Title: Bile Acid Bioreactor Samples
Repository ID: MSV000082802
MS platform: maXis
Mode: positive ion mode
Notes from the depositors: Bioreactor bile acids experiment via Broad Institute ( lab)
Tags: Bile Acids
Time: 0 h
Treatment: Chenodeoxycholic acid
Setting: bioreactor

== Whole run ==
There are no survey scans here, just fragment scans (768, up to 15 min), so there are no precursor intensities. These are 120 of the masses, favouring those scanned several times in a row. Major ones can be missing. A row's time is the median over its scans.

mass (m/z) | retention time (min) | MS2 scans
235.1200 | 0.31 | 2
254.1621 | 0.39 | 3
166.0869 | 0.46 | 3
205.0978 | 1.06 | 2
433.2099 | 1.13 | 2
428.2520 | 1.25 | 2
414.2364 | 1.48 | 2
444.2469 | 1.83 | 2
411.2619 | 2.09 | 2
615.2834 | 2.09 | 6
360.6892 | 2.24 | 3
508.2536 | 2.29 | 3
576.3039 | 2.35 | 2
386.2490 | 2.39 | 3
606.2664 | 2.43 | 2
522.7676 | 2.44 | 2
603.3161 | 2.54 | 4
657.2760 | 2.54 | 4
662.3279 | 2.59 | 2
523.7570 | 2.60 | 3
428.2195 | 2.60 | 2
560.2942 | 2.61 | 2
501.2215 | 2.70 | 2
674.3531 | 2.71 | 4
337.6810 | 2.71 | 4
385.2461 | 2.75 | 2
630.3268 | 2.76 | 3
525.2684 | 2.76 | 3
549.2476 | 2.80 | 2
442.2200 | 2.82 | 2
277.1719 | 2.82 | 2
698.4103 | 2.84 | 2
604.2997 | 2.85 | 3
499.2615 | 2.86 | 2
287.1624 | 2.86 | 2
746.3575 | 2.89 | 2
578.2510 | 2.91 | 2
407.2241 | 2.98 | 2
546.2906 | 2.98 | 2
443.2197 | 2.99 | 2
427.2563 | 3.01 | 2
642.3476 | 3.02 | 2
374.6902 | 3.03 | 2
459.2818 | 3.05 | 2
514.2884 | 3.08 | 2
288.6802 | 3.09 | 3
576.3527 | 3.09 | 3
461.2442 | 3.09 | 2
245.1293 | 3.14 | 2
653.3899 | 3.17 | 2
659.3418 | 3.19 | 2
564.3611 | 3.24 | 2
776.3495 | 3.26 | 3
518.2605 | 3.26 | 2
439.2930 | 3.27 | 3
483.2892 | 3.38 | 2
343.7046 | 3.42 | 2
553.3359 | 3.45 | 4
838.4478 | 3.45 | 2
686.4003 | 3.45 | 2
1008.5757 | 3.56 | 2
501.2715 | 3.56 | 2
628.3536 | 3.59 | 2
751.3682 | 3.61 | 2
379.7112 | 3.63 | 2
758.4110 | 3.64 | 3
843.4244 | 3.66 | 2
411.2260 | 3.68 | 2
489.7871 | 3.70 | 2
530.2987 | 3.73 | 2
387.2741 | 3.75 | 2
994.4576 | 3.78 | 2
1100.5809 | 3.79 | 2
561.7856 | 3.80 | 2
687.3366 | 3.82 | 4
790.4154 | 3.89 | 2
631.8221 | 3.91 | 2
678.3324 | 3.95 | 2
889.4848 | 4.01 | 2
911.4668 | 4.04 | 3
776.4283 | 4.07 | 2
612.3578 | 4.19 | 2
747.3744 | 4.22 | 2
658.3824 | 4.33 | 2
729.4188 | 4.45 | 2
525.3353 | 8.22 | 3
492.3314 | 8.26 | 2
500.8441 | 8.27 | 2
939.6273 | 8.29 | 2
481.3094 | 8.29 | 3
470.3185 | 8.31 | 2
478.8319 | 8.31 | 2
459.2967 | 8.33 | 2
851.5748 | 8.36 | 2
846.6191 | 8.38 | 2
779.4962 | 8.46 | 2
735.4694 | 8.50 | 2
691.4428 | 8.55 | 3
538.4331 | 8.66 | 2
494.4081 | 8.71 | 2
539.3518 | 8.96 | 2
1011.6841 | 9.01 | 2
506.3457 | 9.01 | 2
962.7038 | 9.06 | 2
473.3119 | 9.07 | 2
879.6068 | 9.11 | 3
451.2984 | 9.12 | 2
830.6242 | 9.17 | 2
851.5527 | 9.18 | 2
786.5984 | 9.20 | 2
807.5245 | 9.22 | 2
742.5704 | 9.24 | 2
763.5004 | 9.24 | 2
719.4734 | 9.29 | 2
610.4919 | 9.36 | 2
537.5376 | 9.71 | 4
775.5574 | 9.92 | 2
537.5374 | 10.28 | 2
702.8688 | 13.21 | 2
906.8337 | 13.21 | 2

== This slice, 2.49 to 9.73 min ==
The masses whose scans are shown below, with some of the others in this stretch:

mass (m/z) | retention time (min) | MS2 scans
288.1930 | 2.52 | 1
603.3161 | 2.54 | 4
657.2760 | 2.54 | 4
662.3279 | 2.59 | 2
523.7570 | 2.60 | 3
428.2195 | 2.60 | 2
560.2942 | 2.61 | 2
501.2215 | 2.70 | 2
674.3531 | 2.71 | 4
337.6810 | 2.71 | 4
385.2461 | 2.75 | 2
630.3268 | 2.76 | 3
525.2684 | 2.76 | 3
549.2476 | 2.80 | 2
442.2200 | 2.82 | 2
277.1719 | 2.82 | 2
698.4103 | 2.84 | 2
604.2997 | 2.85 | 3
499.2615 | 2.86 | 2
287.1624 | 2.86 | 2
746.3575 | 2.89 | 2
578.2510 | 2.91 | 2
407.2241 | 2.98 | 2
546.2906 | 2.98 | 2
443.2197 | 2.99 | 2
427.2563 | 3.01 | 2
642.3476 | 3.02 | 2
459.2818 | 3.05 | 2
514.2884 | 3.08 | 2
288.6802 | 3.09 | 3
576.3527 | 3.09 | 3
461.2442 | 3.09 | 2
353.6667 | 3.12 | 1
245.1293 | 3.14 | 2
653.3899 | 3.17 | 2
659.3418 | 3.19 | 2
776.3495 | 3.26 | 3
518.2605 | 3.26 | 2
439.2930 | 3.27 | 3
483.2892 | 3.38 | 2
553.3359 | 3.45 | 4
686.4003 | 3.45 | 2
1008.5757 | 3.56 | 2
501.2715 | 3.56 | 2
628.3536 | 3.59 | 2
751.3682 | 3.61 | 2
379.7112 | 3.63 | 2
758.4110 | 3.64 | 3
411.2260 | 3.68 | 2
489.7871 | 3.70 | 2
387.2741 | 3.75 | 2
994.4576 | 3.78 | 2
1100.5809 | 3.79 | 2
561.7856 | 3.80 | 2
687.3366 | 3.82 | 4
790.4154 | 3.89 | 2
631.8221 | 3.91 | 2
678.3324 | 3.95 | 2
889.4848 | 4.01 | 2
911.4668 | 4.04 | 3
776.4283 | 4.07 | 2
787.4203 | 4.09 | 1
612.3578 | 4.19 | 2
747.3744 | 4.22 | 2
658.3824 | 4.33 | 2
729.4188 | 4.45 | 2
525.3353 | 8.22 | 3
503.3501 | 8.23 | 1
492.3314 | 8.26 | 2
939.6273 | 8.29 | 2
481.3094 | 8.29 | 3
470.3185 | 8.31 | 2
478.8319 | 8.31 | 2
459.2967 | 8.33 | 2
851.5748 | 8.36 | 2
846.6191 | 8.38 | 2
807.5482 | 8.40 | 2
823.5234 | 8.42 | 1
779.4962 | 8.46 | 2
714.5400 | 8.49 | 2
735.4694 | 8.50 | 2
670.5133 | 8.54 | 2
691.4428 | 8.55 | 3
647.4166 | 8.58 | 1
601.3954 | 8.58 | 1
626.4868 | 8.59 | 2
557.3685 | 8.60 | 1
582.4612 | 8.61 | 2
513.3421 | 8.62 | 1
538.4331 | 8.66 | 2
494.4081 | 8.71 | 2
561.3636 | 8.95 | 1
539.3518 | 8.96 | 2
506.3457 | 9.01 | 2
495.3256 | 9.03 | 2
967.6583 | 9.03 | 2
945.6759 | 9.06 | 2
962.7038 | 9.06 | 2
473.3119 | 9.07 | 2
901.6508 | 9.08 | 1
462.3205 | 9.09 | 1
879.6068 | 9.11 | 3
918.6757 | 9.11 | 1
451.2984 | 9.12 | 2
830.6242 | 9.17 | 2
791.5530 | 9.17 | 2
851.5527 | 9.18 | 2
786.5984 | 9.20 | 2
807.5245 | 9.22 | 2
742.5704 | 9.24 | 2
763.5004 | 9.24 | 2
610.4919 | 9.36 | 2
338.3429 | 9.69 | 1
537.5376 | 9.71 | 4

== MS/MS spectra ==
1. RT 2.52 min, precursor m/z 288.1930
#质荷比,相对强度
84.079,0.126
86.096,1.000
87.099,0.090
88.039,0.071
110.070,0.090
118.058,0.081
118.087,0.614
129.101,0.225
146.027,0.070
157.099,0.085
Ion formula probably C13H26N3O4+. Class: Carboxylic acids and derivatives.
Fragment ions: m/z 84.079 C5H10N+; m/z 86.096 C5H12N+; m/z 88.039 C3H6NO2+; m/z 110.070 C5H8N3+; m/z 118.087 C5H12NO2+; m/z 129.101 C6H13N2O+
Candidates for C13H25N3O4 [M+H]+, with the chance of each: Leu-Gly-Val, CC(C)CC(N)C(=O)NCC(=O)NC(C(=O)O)C(C)C: 32%; Gly-Ile-Val, CCC(C)C(NC(=O)CN)C(=O)NC(C(=O)O)C(C)C: 6%; Ile-Gly-Val, CCC(C)C(N)C(=O)NCC(=O)NC(C(=O)O)C(C)C: 5%; Gly-Leu-Val, CC(C)CC(NC(=O)CN)C(=O)NC(C(=O)O)C(C)C: 4%; none of these: 53%

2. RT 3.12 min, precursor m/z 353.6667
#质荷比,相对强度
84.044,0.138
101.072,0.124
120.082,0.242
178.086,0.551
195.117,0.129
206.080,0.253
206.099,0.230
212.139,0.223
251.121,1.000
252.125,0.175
Small ions: 101.072 C4H9N2O+.

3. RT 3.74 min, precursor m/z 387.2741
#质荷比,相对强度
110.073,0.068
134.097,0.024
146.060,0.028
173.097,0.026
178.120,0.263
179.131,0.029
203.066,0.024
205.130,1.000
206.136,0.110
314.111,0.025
Ion formula probably C20H36N4NaO2+.
Fragment ions: m/z 205.130 C10H18N2NaO+

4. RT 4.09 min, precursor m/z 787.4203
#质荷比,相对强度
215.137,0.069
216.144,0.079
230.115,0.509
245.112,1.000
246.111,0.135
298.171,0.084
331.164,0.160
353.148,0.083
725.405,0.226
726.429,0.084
No annotation.

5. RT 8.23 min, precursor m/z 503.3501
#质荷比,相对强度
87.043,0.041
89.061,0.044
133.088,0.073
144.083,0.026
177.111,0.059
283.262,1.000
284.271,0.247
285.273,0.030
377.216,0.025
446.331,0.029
Tentative formulas, best first: C29H47N2O5+ 0.09.

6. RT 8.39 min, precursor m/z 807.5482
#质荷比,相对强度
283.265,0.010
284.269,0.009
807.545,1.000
Tentatively CCCCCCCCCCCCCCCC(=O)OCCOCCOCCOCCOCCOCCOCCOCCOCCOCCOCCOCCO or a related isomer (C40H80O14, [M+Na]+). Class: Fatty Acyls. Another ion of the same compound would help confirm this.
Fragment ions: m/z 283.265 C18H35O2+; m/z 807.545 C40H80NaO14+ (precursor)

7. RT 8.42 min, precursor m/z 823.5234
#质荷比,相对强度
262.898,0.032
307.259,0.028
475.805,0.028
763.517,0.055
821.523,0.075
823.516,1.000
Comes out with scan 6, and the two masses fit one molecule, C40H80O14, as [M+Na]+ there and [M+K]+ here. So this ion is probably C40H80KO14+.

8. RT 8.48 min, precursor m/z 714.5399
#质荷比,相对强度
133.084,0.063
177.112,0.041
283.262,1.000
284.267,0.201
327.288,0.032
Likely CCCCCCCCCCCCCCCC(=O)OCCOCCOCCOCCOCCOCCOCCOCCOCCOCCO or a close isomer (C36H72O12, [M+NH4]+). Class: Fatty Acyls.
Fragment ions: m/z 133.084 C6H13O3+; m/z 177.112 C8H17O4+; m/z 283.262 C18H35O2+

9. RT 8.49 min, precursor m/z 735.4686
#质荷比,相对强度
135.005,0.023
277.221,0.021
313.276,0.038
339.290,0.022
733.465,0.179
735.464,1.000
Appears at about the same time as scan 8, and together they fit one molecule, C36H72O12, as [M+NH4]+ there and [M+K]+ here. The ion is then C36H72KO12+.

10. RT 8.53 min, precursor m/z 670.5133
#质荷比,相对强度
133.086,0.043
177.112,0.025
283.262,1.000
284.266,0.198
Likely CCCCCCCCCCCCCCCC(=O)OCCOCCOCCOCCOCCOCCOCCOCCOCCO or a close isomer (C34H68O11, [M+NH4]+). Class: Fatty Acyls.
Fragment ions: m/z 133.086 C6H13O3+; m/z 283.262 C18H35O2+

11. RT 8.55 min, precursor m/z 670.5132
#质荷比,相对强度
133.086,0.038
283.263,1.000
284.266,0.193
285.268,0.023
Likely CCCCCCCCCCCCCCCC(=O)OCCOCCOCCOCCOCCOCCOCCOCCOCCO or a close isomer (C34H68O11, [M+NH4]+). Class: Fatty Acyls.
Fragment ions: m/z 283.263 C18H35O2+

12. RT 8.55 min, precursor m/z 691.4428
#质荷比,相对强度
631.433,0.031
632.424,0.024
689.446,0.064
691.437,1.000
Comes out with scan 10, and the two masses fit one molecule, C34H68O11, as [M+NH4]+ there and [M+K]+ here. That would make the ion C34H68KO11+.

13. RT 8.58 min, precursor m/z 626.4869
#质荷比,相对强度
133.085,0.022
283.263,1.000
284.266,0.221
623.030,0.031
Likely CCCCCCCCCCCCCCCC(=O)OCCOCCOCCOCCOCCOCCOCCOCCO or a close isomer (C32H64O10, [M+NH4]+).
Fragment ions: m/z 283.263 C18H35O2+

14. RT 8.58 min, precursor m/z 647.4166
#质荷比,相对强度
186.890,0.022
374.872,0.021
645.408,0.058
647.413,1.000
Appears at about the same time as scan 13, and the two masses fit one molecule, C32H64O10, as [M+NH4]+ there and [M+K]+ here. That would make the ion C32H64KO10+.

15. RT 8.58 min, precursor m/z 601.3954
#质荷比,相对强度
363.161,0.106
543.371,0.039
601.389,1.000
Tentatively CCCCCCCCCCCCCCCC(=O)OCCOCCOCCOCCOCCOCCOCC(=O)O or a related isomer (C30H58O10, [M+Na]+). This scan alone may not settle the call.

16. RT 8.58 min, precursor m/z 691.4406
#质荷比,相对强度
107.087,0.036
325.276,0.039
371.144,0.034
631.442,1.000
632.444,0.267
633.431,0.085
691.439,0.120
Appears at about the same time as scan 10, and the two masses fit one molecule, C34H68O11, as [M+NH4]+ there and [M+K]+ here. That would make the ion C34H68KO11+.

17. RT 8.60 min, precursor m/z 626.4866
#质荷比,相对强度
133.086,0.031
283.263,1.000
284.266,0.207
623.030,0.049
Likely CCCCCCCCCCCCCCCC(=O)OCCOCCOCCOCCOCCOCCOCCOCCO or a close isomer (C32H64O10, [M+NH4]+). Class: Fatty Acyls.
Fragment ions: m/z 283.263 C18H35O2+

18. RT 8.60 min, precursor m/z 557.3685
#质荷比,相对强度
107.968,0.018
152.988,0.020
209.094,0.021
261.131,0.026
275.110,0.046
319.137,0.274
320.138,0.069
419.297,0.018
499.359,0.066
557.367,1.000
Likely CCCCCCCCCCCCCCCC(=O)OCCOCCOCCOCCOCCOCC(=O)O or a close isomer (C28H54O9, [M+Na]+). Class: Carboxylic acids and derivatives.
Fragment ions: m/z 419.297 C22H43O7+; m/z 557.367 C28H54NaO9+ (precursor)

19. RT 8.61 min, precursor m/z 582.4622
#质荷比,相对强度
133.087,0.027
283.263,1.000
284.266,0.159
Likely CCCCCCCCCCCCCCCC(=O)OCCOCCOCCOCCOCCOCCOCCO or a close isomer (C30H60O9, [M+NH4]+). Class: Fatty Acyls.
Fragment ions: m/z 283.263 C18H35O2+

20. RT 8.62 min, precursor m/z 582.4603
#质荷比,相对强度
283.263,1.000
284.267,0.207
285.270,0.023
Likely CCCCCCCCCCCCCCCC(=O)OCCOCCOCCOCCOCCOCCOCCO or a close isomer (C30H60O9, [M+NH4]+). Class: Fatty Acyls.
Fragment ions: m/z 283.263 C18H35O2+

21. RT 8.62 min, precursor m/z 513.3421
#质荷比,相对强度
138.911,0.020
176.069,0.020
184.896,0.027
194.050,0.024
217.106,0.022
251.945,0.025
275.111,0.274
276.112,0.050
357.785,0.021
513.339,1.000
Likely CCCCCCCCCCCCCCCC(=O)OCCOCCOCCOCCOCC(=O)O or a close isomer (C26H50O8, [M+Na]+).

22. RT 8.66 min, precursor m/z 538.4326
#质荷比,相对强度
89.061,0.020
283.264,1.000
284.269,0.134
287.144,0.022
Likely CCCCCCCCCCCCCCCC(=O)OCCOCCOCCOCCOCCOCCO or a close isomer (C28H56O8, [M+NH4]+). Class: Fatty Acyls.
Fragment ions: m/z 283.264 C18H35O2+

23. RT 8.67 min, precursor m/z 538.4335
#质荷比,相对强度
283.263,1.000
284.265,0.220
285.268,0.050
Likely CCCCCCCCCCCCCCCC(=O)OCCOCCOCCOCCOCCOCCO or a close isomer (C28H56O8, [M+NH4]+). Class: Fatty Acyls.
Fragment ions: m/z 283.263 C18H35O2+

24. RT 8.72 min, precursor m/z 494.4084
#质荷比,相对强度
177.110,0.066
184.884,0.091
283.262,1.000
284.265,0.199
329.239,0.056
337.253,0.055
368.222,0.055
Ion formula probably C26H56NO7+. This scan alone may not settle the call. Some main peaks are unassigned, so the spectrum may be mixed.

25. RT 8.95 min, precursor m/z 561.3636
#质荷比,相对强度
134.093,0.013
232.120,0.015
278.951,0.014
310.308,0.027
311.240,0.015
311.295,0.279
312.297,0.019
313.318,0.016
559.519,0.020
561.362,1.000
Tentative formulas, best first: C26H55N2NaO7P+ 0.23.

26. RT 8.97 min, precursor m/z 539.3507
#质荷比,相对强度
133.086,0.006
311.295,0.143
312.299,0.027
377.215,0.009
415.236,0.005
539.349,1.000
Tentative formulas, best first: C29H51N2O5S+ 0.09.

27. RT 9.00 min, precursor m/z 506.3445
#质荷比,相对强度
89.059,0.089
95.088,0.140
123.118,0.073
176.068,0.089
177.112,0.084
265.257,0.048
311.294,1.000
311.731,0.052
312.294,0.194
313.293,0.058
Small ions: 123.118 C9H15+, 89.059 C4H9O2+.

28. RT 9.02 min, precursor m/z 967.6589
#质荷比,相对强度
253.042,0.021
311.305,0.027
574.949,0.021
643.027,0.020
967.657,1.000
Ion formula probably C48H96NaO17+. Another ion of the same compound would help confirm this.

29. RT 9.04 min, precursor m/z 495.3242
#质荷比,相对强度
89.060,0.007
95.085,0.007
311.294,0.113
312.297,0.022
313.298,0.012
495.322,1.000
Small ions: 89.060 C4H9O2+. Tentative formulas, best first: C28H48O5P+ 0.15.

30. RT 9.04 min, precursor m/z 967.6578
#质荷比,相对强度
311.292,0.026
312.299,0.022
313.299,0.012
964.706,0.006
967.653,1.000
C48H96NaO17+; most likely C48H96O17 as [M+Na]+. No structure assigned. Another ion of the same compound would help confirm this.
Fragment ions: m/z 311.292 C20H39O2+; m/z 967.653 C48H96NaO17+ (precursor)

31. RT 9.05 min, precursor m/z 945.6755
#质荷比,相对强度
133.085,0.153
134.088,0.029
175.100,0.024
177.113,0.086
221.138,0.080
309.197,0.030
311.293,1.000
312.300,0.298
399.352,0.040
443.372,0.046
Comes out with scan 30, and the two masses fit one molecule, C48H96O17, as [M+Na]+ there and [M+H]+ here. That would make the ion C48H97O17+.
Fragment ions: m/z 133.085 C6H13O3+; m/z 177.113 C8H17O4+; m/z 221.138 C10H21O5+; m/z 311.293 C20H39O2+

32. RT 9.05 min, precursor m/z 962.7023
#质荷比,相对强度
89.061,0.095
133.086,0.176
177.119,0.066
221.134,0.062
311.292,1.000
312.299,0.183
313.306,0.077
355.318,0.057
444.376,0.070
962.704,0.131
Comes out with scan 30, and the two masses fit one molecule, C48H96O17, as [M+Na]+ there and [M+NH4]+ here. The ion is then C48H100NO17+.
Fragment ions: m/z 89.061 C4H9O2+; m/z 133.086 C6H13O3+; m/z 221.134 C17H17+; m/z 311.292 C20H39O2+; m/z 355.318 C22H43O3+; m/z 962.704 C48H100NO17+ (precursor)
Candidates for C48H96O17 [M+NH4]+, with the chance of each: CCCCCCCCCCCCCCCCCC(=O)OCCOCCOCCOCCOCCOCCOCCOCCOCCOCCOCCOCCOCCOCCOCCO (in silico): 16%; none of these: 84%

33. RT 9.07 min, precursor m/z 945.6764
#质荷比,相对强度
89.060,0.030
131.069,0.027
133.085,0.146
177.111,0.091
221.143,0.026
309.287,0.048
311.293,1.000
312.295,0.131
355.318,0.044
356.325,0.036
Appears at about the same time as scan 30, and the two masses fit one molecule, C48H96O17, as [M+Na]+ there and [M+H]+ here. The ion is then C48H97O17+.
Fragment ions: m/z 133.085 C6H13O3+; m/z 177.111 C8H17O4+; m/z 311.293 C20H39O2+; m/z 355.318 C22H43O3+

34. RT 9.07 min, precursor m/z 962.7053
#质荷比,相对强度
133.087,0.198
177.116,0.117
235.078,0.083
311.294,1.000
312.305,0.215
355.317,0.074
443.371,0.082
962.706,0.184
Comes out with scan 30, and together they fit one molecule, C48H96O17, as [M+Na]+ there and [M+NH4]+ here. The ion is then C48H100NO17+.
Fragment ions: m/z 133.087 C6H13O3+; m/z 311.294 C20H39O2+; m/z 355.317 C22H43O3+; m/z 962.706 C48H100NO17+ (precursor)
Candidates for C48H96O17 [M+NH4]+, with the chance of each: CCCCCCCCCCCCCCCCCC(=O)OCCOCCOCCOCCOCCOCCOCCOCCOCCOCCOCCOCCOCCOCCOCCO (in silico): 16%; none of these: 84%

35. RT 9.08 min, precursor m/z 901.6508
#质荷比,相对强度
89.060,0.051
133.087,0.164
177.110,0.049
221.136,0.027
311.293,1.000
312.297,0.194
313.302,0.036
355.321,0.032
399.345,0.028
Ion formula probably C46H93O16+.
Fragment ions: m/z 89.060 C4H9O2+; m/z 133.087 C6H13O3+; m/z 177.110 C8H17O4+; m/z 311.293 C20H39O2+
Candidates for C46H92O16 [M+H]+, with the chance of each: CCCCCCCCCCCCCCCCCC(=O)OCCOCCOCCOCCOCCOCCOCCOCCOCCOCCOCCOCCOCCOCCO: 49%; none of these: 51%

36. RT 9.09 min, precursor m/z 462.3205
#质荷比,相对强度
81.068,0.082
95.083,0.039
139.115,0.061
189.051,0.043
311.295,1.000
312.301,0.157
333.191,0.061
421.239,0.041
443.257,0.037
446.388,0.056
Ion formula probably C27H44NO5+.
Fragment ions: m/z 81.068 C6H9+; m/z 311.295 C20H39O2+
Candidates for C27H40O5 [M+NH4]+, with the chance of each: CC1CCC2(OC1)OC1CC3C4CCC5CC(O)CCC5(C)C4C(=O)C(=O)C3(C)C1C2C: 10%; Nummularogenin, CC1CCC2(OC1)OC1CC3C4CCC5CC(O)C(=O)CC5(C)C4CC(=O)C3(C)C1C2C: 6%; CC1COC2(OC3CC4C5CCC6CC(O)CCC6(C)C5CC(=O)C4(C)C3C2C)C(=O)C1: 4%; CC1CCC2(OC1)OC1CC3C4CCC5=CC(O)C(O)CC5(C)C4CC(=O)C3(C)C1C2C: 4%; none of these: 76%

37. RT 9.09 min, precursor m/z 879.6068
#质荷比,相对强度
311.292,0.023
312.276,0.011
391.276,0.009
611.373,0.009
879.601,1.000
Ion formula probably C44H88NaO15+. Another ion of the same compound would help confirm this.
Fragment ions: m/z 311.292 C20H39O2+; m/z 879.601 C44H88NaO15+ (precursor)

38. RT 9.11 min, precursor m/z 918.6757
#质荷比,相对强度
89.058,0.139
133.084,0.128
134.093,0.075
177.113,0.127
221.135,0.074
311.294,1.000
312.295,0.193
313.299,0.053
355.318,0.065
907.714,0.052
Tentatively CCCCCCCCCCCCCCCCCC(=O)OCCOCCOCCOCCOCCOCCOCCOCCOCCOCCOCCOCCOCCOCCO or a related isomer (C46H92O16, [M+NH4]+). Class: Fatty Acyls.
Fragment ions: m/z 89.058 C4H9O2+; m/z 133.084 C6H13O3+; m/z 177.113 C8H17O4+; m/z 221.135 C17H17+; m/z 311.294 C20H39O2+; m/z 355.318 C22H43O3+

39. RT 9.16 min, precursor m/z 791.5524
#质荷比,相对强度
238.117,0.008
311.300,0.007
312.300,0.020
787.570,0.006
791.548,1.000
Tentatively CCCCCCCCCCCCCCCCCC(=O)OCCOCCOCCOCCOCCOCCOCCOCCOCCOCCOCCO or a related isomer (C40H80O13, [M+Na]+). Another ion of the same compound would help confirm this.

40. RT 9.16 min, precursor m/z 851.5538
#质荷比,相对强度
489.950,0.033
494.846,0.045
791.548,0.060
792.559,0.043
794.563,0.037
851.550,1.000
Ion formula probably C42H84KO14+. Another ion of the same compound would help confirm this.

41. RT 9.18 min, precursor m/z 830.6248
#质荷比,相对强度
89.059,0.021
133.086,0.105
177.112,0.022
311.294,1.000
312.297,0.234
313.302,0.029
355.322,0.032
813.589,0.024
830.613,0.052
Likely CCCCCCCCCCCCCCCCCC(=O)OCCOCCOCCOCCOCCOCCOCCOCCOCCOCCOCCOCCO or a close isomer (C42H84O14, [M+NH4]+). Class: Fatty Acyls.
Fragment ions: m/z 133.086 C6H13O3+; m/z 311.294 C20H39O2+; m/z 830.613 C42H88NO14+ (precursor)

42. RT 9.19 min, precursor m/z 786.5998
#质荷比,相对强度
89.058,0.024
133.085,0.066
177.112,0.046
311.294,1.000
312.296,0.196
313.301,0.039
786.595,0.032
Appears at about the same time as scan 39, and the two masses fit one molecule, C40H80O13, as [M+Na]+ there and [M+NH4]+ here. Tentatively CCCCCCCCCCCCCCCCCC(=O)OCCOCCOCCOCCOCCOCCOCCOCCOCCOCCOCCO or a related isomer (C40H80O13, [M+NH4]+). Class: Fatty Acyls.
Fragment ions: m/z 133.085 C6H13O3+; m/z 177.112 C8H17O4+; m/z 311.294 C20H39O2+; m/z 786.595 C40H84NO13+ (precursor)

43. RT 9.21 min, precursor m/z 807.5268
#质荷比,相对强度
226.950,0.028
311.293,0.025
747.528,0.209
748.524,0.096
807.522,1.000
Elutes with scan 39, and together they fit one molecule, C40H80O13, as [M+Na]+ there and [M+K]+ here. The ion is then C40H80KO13+.

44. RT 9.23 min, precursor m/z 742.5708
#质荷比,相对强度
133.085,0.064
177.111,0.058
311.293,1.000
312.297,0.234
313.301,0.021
Tentatively CCCCCCCCCCCCCCCCCC(=O)OCCOCCOCCOCCOCCOCCOCCOCCOCCOCCO or a related isomer (C38H76O12, [M+NH4]+). Class: Fatty Acyls.
Fragment ions: m/z 133.085 C6H13O3+; m/z 177.111 C8H17O4+; m/z 311.293 C20H39O2+

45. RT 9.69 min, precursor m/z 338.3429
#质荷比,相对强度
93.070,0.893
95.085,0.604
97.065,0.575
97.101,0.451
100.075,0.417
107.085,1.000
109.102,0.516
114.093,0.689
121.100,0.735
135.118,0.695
Ion formula probably C22H44NO+.
Fragment ions: m/z 93.070 C7H9+; m/z 95.085 C7H11+; m/z 97.065 C6H9O+; m/z 97.101 C7H13+; m/z 100.075 C5H10NO+; m/z 107.085 C8H11+; m/z 109.102 C8H13+; m/z 121.100 C9H13+; m/z 135.118 C10H15+

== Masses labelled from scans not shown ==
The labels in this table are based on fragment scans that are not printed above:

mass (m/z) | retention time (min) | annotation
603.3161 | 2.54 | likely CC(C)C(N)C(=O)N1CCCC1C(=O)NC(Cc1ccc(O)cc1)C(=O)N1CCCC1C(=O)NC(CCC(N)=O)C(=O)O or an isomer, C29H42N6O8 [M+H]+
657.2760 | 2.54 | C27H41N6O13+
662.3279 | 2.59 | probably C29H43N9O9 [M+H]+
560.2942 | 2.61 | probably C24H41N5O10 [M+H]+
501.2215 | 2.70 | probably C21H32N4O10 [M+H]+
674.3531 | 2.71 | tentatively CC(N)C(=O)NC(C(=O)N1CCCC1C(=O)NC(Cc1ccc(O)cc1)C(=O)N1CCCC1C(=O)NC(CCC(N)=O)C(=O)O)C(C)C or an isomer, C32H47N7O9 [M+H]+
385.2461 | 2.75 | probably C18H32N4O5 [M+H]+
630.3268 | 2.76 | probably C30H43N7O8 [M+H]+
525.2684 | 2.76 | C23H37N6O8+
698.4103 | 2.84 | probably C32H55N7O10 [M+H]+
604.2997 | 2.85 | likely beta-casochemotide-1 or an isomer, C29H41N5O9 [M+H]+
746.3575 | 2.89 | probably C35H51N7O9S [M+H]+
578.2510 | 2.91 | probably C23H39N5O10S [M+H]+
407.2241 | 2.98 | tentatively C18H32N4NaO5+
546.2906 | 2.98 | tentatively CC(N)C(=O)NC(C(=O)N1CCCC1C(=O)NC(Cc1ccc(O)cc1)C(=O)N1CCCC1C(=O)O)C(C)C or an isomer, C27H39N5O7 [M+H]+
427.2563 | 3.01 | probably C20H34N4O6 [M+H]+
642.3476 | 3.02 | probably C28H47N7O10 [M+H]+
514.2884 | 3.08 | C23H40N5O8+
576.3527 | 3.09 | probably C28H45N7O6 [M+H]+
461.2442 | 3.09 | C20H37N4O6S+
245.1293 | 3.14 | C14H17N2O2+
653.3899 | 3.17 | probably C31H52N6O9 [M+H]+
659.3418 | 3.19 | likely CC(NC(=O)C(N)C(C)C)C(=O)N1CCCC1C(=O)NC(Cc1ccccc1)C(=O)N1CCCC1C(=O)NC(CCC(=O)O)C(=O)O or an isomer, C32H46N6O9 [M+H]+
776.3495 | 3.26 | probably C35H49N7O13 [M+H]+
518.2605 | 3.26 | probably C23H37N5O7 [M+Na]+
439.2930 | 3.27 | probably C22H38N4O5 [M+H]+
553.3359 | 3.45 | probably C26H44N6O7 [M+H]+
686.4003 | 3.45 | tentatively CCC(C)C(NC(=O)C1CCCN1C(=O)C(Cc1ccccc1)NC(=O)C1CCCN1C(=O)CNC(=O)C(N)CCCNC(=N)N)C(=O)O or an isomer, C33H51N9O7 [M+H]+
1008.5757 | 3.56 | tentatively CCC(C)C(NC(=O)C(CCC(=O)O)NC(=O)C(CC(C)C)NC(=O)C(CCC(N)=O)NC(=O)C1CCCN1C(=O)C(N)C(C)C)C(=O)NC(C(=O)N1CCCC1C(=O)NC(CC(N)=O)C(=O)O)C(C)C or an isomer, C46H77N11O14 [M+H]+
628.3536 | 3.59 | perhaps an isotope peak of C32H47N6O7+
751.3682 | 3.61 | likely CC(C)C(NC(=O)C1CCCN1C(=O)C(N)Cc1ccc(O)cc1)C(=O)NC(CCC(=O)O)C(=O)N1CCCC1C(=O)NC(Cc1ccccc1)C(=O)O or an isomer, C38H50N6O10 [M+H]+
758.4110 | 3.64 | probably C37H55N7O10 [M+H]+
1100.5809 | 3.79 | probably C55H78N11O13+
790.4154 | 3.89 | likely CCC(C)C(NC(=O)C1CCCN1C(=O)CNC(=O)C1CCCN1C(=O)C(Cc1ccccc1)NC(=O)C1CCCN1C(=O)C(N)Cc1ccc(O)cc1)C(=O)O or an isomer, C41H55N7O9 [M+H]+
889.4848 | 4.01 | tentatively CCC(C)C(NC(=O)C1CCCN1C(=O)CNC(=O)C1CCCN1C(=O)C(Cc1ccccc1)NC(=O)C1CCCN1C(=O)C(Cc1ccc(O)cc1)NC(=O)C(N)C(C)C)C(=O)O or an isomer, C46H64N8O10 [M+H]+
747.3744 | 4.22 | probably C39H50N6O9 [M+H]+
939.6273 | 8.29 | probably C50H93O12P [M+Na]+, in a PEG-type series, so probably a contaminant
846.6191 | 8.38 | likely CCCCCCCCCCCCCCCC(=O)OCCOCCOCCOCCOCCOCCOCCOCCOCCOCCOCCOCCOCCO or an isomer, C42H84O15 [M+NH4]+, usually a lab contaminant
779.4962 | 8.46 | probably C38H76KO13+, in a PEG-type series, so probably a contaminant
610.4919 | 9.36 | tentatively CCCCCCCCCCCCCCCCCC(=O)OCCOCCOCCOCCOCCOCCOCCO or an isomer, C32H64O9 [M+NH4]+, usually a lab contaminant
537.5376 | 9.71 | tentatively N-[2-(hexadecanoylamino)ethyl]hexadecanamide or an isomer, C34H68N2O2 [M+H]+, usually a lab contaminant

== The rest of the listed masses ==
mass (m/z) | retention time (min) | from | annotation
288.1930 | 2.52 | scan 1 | tentatively C13H26N3O4+
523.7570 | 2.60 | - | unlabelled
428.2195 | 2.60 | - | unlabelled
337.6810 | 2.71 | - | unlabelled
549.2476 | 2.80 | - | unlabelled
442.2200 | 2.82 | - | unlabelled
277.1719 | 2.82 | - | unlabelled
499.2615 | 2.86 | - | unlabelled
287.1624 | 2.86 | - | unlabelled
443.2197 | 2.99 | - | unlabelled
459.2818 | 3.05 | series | likely a PEG-type polymer or detergent, in a series with steps of C2H4O
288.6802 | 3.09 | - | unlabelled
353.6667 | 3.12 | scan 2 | unlabelled
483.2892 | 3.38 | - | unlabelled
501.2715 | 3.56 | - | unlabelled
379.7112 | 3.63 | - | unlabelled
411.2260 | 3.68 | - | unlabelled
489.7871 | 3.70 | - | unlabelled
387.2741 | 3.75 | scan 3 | tentatively C20H36N4NaO2+
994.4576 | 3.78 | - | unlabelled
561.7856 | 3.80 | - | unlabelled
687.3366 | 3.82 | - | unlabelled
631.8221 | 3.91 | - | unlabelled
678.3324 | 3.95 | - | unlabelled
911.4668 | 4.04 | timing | probably [M+Na]+ of the molecule that gives 889.4848 (C46H64N8O10)
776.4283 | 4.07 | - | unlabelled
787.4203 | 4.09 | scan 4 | unlabelled
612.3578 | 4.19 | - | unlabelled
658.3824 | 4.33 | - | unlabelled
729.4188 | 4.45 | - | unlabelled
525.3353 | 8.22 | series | likely a PEG-type polymer or detergent, in a series with steps of C2H4O
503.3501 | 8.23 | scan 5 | unlabelled
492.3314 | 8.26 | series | likely a PEG-type polymer or detergent, in a series with steps of C2H4O
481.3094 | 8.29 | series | likely a PEG-type polymer or detergent, in a series with steps of C2H4O
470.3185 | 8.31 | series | likely a PEG-type polymer or detergent, in a series with steps of C2H4O
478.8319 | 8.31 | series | likely a PEG-type polymer or detergent, in a series with steps of C2H4O
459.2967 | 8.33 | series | likely a PEG-type polymer or detergent, in a series with steps of C2H4O
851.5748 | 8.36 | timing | probably [M+Na]+ of the molecule that gives 846.6191 (C42H84O15), usually a lab contaminant
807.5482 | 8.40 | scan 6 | tentatively CCCCCCCCCCCCCCCC(=O)OCCOCCOCCOCCOCCOCCOCCOCCOCCOCCOCCOCCO or an isomer, C40H80O14 [M+Na]+, usually a lab contaminant
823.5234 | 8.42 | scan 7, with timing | probably [M+K]+ of the molecule that gives 807.5482 (C40H80O14), usually a lab contaminant
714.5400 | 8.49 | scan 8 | likely CCCCCCCCCCCCCCCC(=O)OCCOCCOCCOCCOCCOCCOCCOCCOCCOCCO or an isomer, C36H72O12 [M+NH4]+, usually a lab contaminant
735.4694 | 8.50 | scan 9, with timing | probably [M+K]+ of the molecule that gives 714.5400 (C36H72O12), usually a lab contaminant
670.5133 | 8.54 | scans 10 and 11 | likely CCCCCCCCCCCCCCCC(=O)OCCOCCOCCOCCOCCOCCOCCOCCOCCO or an isomer, C34H68O11 [M+NH4]+, usually a lab contaminant
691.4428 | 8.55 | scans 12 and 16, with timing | probably [M+K]+ of the molecule that gives 670.5133 (C34H68O11), usually a lab contaminant
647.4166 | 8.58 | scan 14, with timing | probably [M+K]+ of the molecule that gives 626.4868 (C32H64O10), usually a lab contaminant
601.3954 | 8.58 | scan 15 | tentatively CCCCCCCCCCCCCCCC(=O)OCCOCCOCCOCCOCCOCCOCC(=O)O or an isomer, C30H58O10 [M+Na]+, usually a lab contaminant
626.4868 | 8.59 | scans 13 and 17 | likely CCCCCCCCCCCCCCCC(=O)OCCOCCOCCOCCOCCOCCOCCOCCO or an isomer, C32H64O10 [M+NH4]+, usually a lab contaminant
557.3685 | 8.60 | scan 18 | likely CCCCCCCCCCCCCCCC(=O)OCCOCCOCCOCCOCCOCC(=O)O or an isomer, C28H54O9 [M+Na]+, usually a lab contaminant
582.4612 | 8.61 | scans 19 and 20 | likely CCCCCCCCCCCCCCCC(=O)OCCOCCOCCOCCOCCOCCOCCO or an isomer, C30H60O9 [M+NH4]+, usually a lab contaminant
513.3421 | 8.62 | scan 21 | likely CCCCCCCCCCCCCCCC(=O)OCCOCCOCCOCCOCC(=O)O or an isomer, C26H50O8 [M+Na]+, usually a lab contaminant
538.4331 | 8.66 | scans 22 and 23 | likely CCCCCCCCCCCCCCCC(=O)OCCOCCOCCOCCOCCOCCO or an isomer, C28H56O8 [M+NH4]+, usually a lab contaminant
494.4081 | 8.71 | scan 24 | tentatively C26H56NO7+ (the spectrum may be mixed), in a PEG-type series, so probably a contaminant
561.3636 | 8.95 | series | likely a PEG-type polymer or detergent, in a series with steps of C2H4O
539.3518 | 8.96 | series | likely a PEG-type polymer or detergent, in a series with steps of C2H4O
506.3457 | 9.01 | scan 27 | unlabelled
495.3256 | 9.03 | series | likely a PEG-type polymer or detergent, in a series with steps of C2H4O
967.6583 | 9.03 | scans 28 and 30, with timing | probably [M+Na]+ of the molecule that gives 962.7038 (C48H96O17), in a PEG-type series, so probably a contaminant
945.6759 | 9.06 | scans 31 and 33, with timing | probably [M+H]+ of the molecule that gives 962.7038 (C48H96O17), in a PEG-type series, so probably a contaminant
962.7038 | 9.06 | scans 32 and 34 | probably C48H96O17 [M+NH4]+, in a PEG-type series, so probably a contaminant
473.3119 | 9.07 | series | likely a PEG-type polymer or detergent, in a series with steps of C2H4O
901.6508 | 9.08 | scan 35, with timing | probably [M+H]+ of the molecule that gives 918.6757 (C46H92O16), usually a lab contaminant
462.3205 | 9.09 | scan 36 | tentatively C27H44NO5+
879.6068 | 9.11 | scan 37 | tentatively C44H88NaO15+
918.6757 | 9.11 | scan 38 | tentatively CCCCCCCCCCCCCCCCCC(=O)OCCOCCOCCOCCOCCOCCOCCOCCOCCOCCOCCOCCOCCOCCO or an isomer, C46H92O16 [M+NH4]+, usually a lab contaminant
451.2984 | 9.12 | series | likely a PEG-type polymer or detergent, in a series with steps of C2H4O
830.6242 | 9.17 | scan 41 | likely CCCCCCCCCCCCCCCCCC(=O)OCCOCCOCCOCCOCCOCCOCCOCCOCCOCCOCCOCCO or an isomer, C42H84O14 [M+NH4]+, usually a lab contaminant
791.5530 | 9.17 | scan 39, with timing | probably [M+Na]+ of the molecule that gives 786.5984 (C40H80O13), usually a lab contaminant
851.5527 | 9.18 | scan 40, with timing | probably [M+K]+ of the molecule that gives 830.6242 (C42H84O14), usually a lab contaminant
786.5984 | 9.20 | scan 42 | tentatively CCCCCCCCCCCCCCCCCC(=O)OCCOCCOCCOCCOCCOCCOCCOCCOCCOCCOCCO or an isomer, C40H80O13 [M+NH4]+, usually a lab contaminant
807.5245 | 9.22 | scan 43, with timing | probably [M+K]+ of the molecule that gives 786.5984 (C40H80O13), usually a lab contaminant
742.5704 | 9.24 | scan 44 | tentatively CCCCCCCCCCCCCCCCCC(=O)OCCOCCOCCOCCOCCOCCOCCOCCOCCOCCO or an isomer, C38H76O12 [M+NH4]+, usually a lab contaminant
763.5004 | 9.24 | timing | probably [M+K]+ of the molecule that gives 742.5704 (C38H76O12), usually a lab contaminant
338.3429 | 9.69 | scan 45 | tentatively C22H44NO+

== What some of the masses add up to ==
- At 4.01 min, 2 masses probably come from one molecule, tentatively CCC(C)C(NC(=O)C1CCCN1C(=O)CNC(=O)C1CCCN1C(=O)C(Cc1ccccc1)NC(=O)C1CCCN1C(=O)C(Cc1ccc(O)cc1)NC(=O)C(N)C(C)C)C(=O)O or an isomer (C46H64N8O10): 889.4848 [M+H]+ and 911.4668 [M+Na]+.
- At 8.38 min, 2 masses probably come from one molecule, likely CCCCCCCCCCCCCCCC(=O)OCCOCCOCCOCCOCCOCCOCCOCCOCCOCCOCCOCCOCCO or an isomer (C42H84O15), usually a lab contaminant: 846.6191 [M+NH4]+ and 851.5748 [M+Na]+.
- At 8.40 min, 2 masses probably come from one molecule, tentatively CCCCCCCCCCCCCCCC(=O)OCCOCCOCCOCCOCCOCCOCCOCCOCCOCCOCCOCCO or an isomer (C40H80O14), usually a lab contaminant: 807.5482 [M+Na]+ and 823.5234 [M+K]+.
- At 8.49 min, 2 masses probably come from one molecule, likely CCCCCCCCCCCCCCCC(=O)OCCOCCOCCOCCOCCOCCOCCOCCOCCOCCO or an isomer (C36H72O12), usually a lab contaminant: 714.5400 [M+NH4]+ and 735.4694 [M+K]+.
- At 8.54 min, 2 masses probably come from one molecule, likely CCCCCCCCCCCCCCCC(=O)OCCOCCOCCOCCOCCOCCOCCOCCOCCO or an isomer (C34H68O11), usually a lab contaminant: 670.5133 [M+NH4]+ and 691.4428 [M+K]+.
- At 8.59 min, 2 masses probably come from one molecule, likely CCCCCCCCCCCCCCCC(=O)OCCOCCOCCOCCOCCOCCOCCOCCO or an isomer (C32H64O10), usually a lab contaminant: 626.4868 [M+NH4]+ and 647.4166 [M+K]+.
- At 9.06 min, 3 masses probably come from one molecule, C48H96O17, in a PEG-type series, so probably a contaminant: 962.7038 [M+NH4]+, 945.6759 [M+H]+ and 967.6583 [M+Na]+.
- At 9.11 min, 2 masses probably come from one molecule, tentatively CCCCCCCCCCCCCCCCCC(=O)OCCOCCOCCOCCOCCOCCOCCOCCOCCOCCOCCOCCOCCOCCO or an isomer (C46H92O16), usually a lab contaminant: 918.6757 [M+NH4]+ and 901.6508 [M+H]+.
- At 9.17 min, 2 masses probably come from one molecule, likely CCCCCCCCCCCCCCCCCC(=O)OCCOCCOCCOCCOCCOCCOCCOCCOCCOCCOCCOCCO or an isomer (C42H84O14), usually a lab contaminant: 830.6242 [M+NH4]+ and 851.5527 [M+K]+.
- At 9.20 min, 3 masses probably come from one molecule, tentatively CCCCCCCCCCCCCCCCCC(=O)OCCOCCOCCOCCOCCOCCOCCOCCOCCOCCOCCO or an isomer (C40H80O13), usually a lab contaminant: 786.5984 [M+NH4]+, 791.5530 [M+Na]+ and 807.5245 [M+K]+.
- At 9.24 min, 2 masses probably come from one molecule, tentatively CCCCCCCCCCCCCCCCCC(=O)OCCOCCOCCOCCOCCOCCOCCOCCOCCOCCO or an isomer (C38H76O12), usually a lab contaminant: 742.5704 [M+NH4]+ and 763.5004 [M+K]+.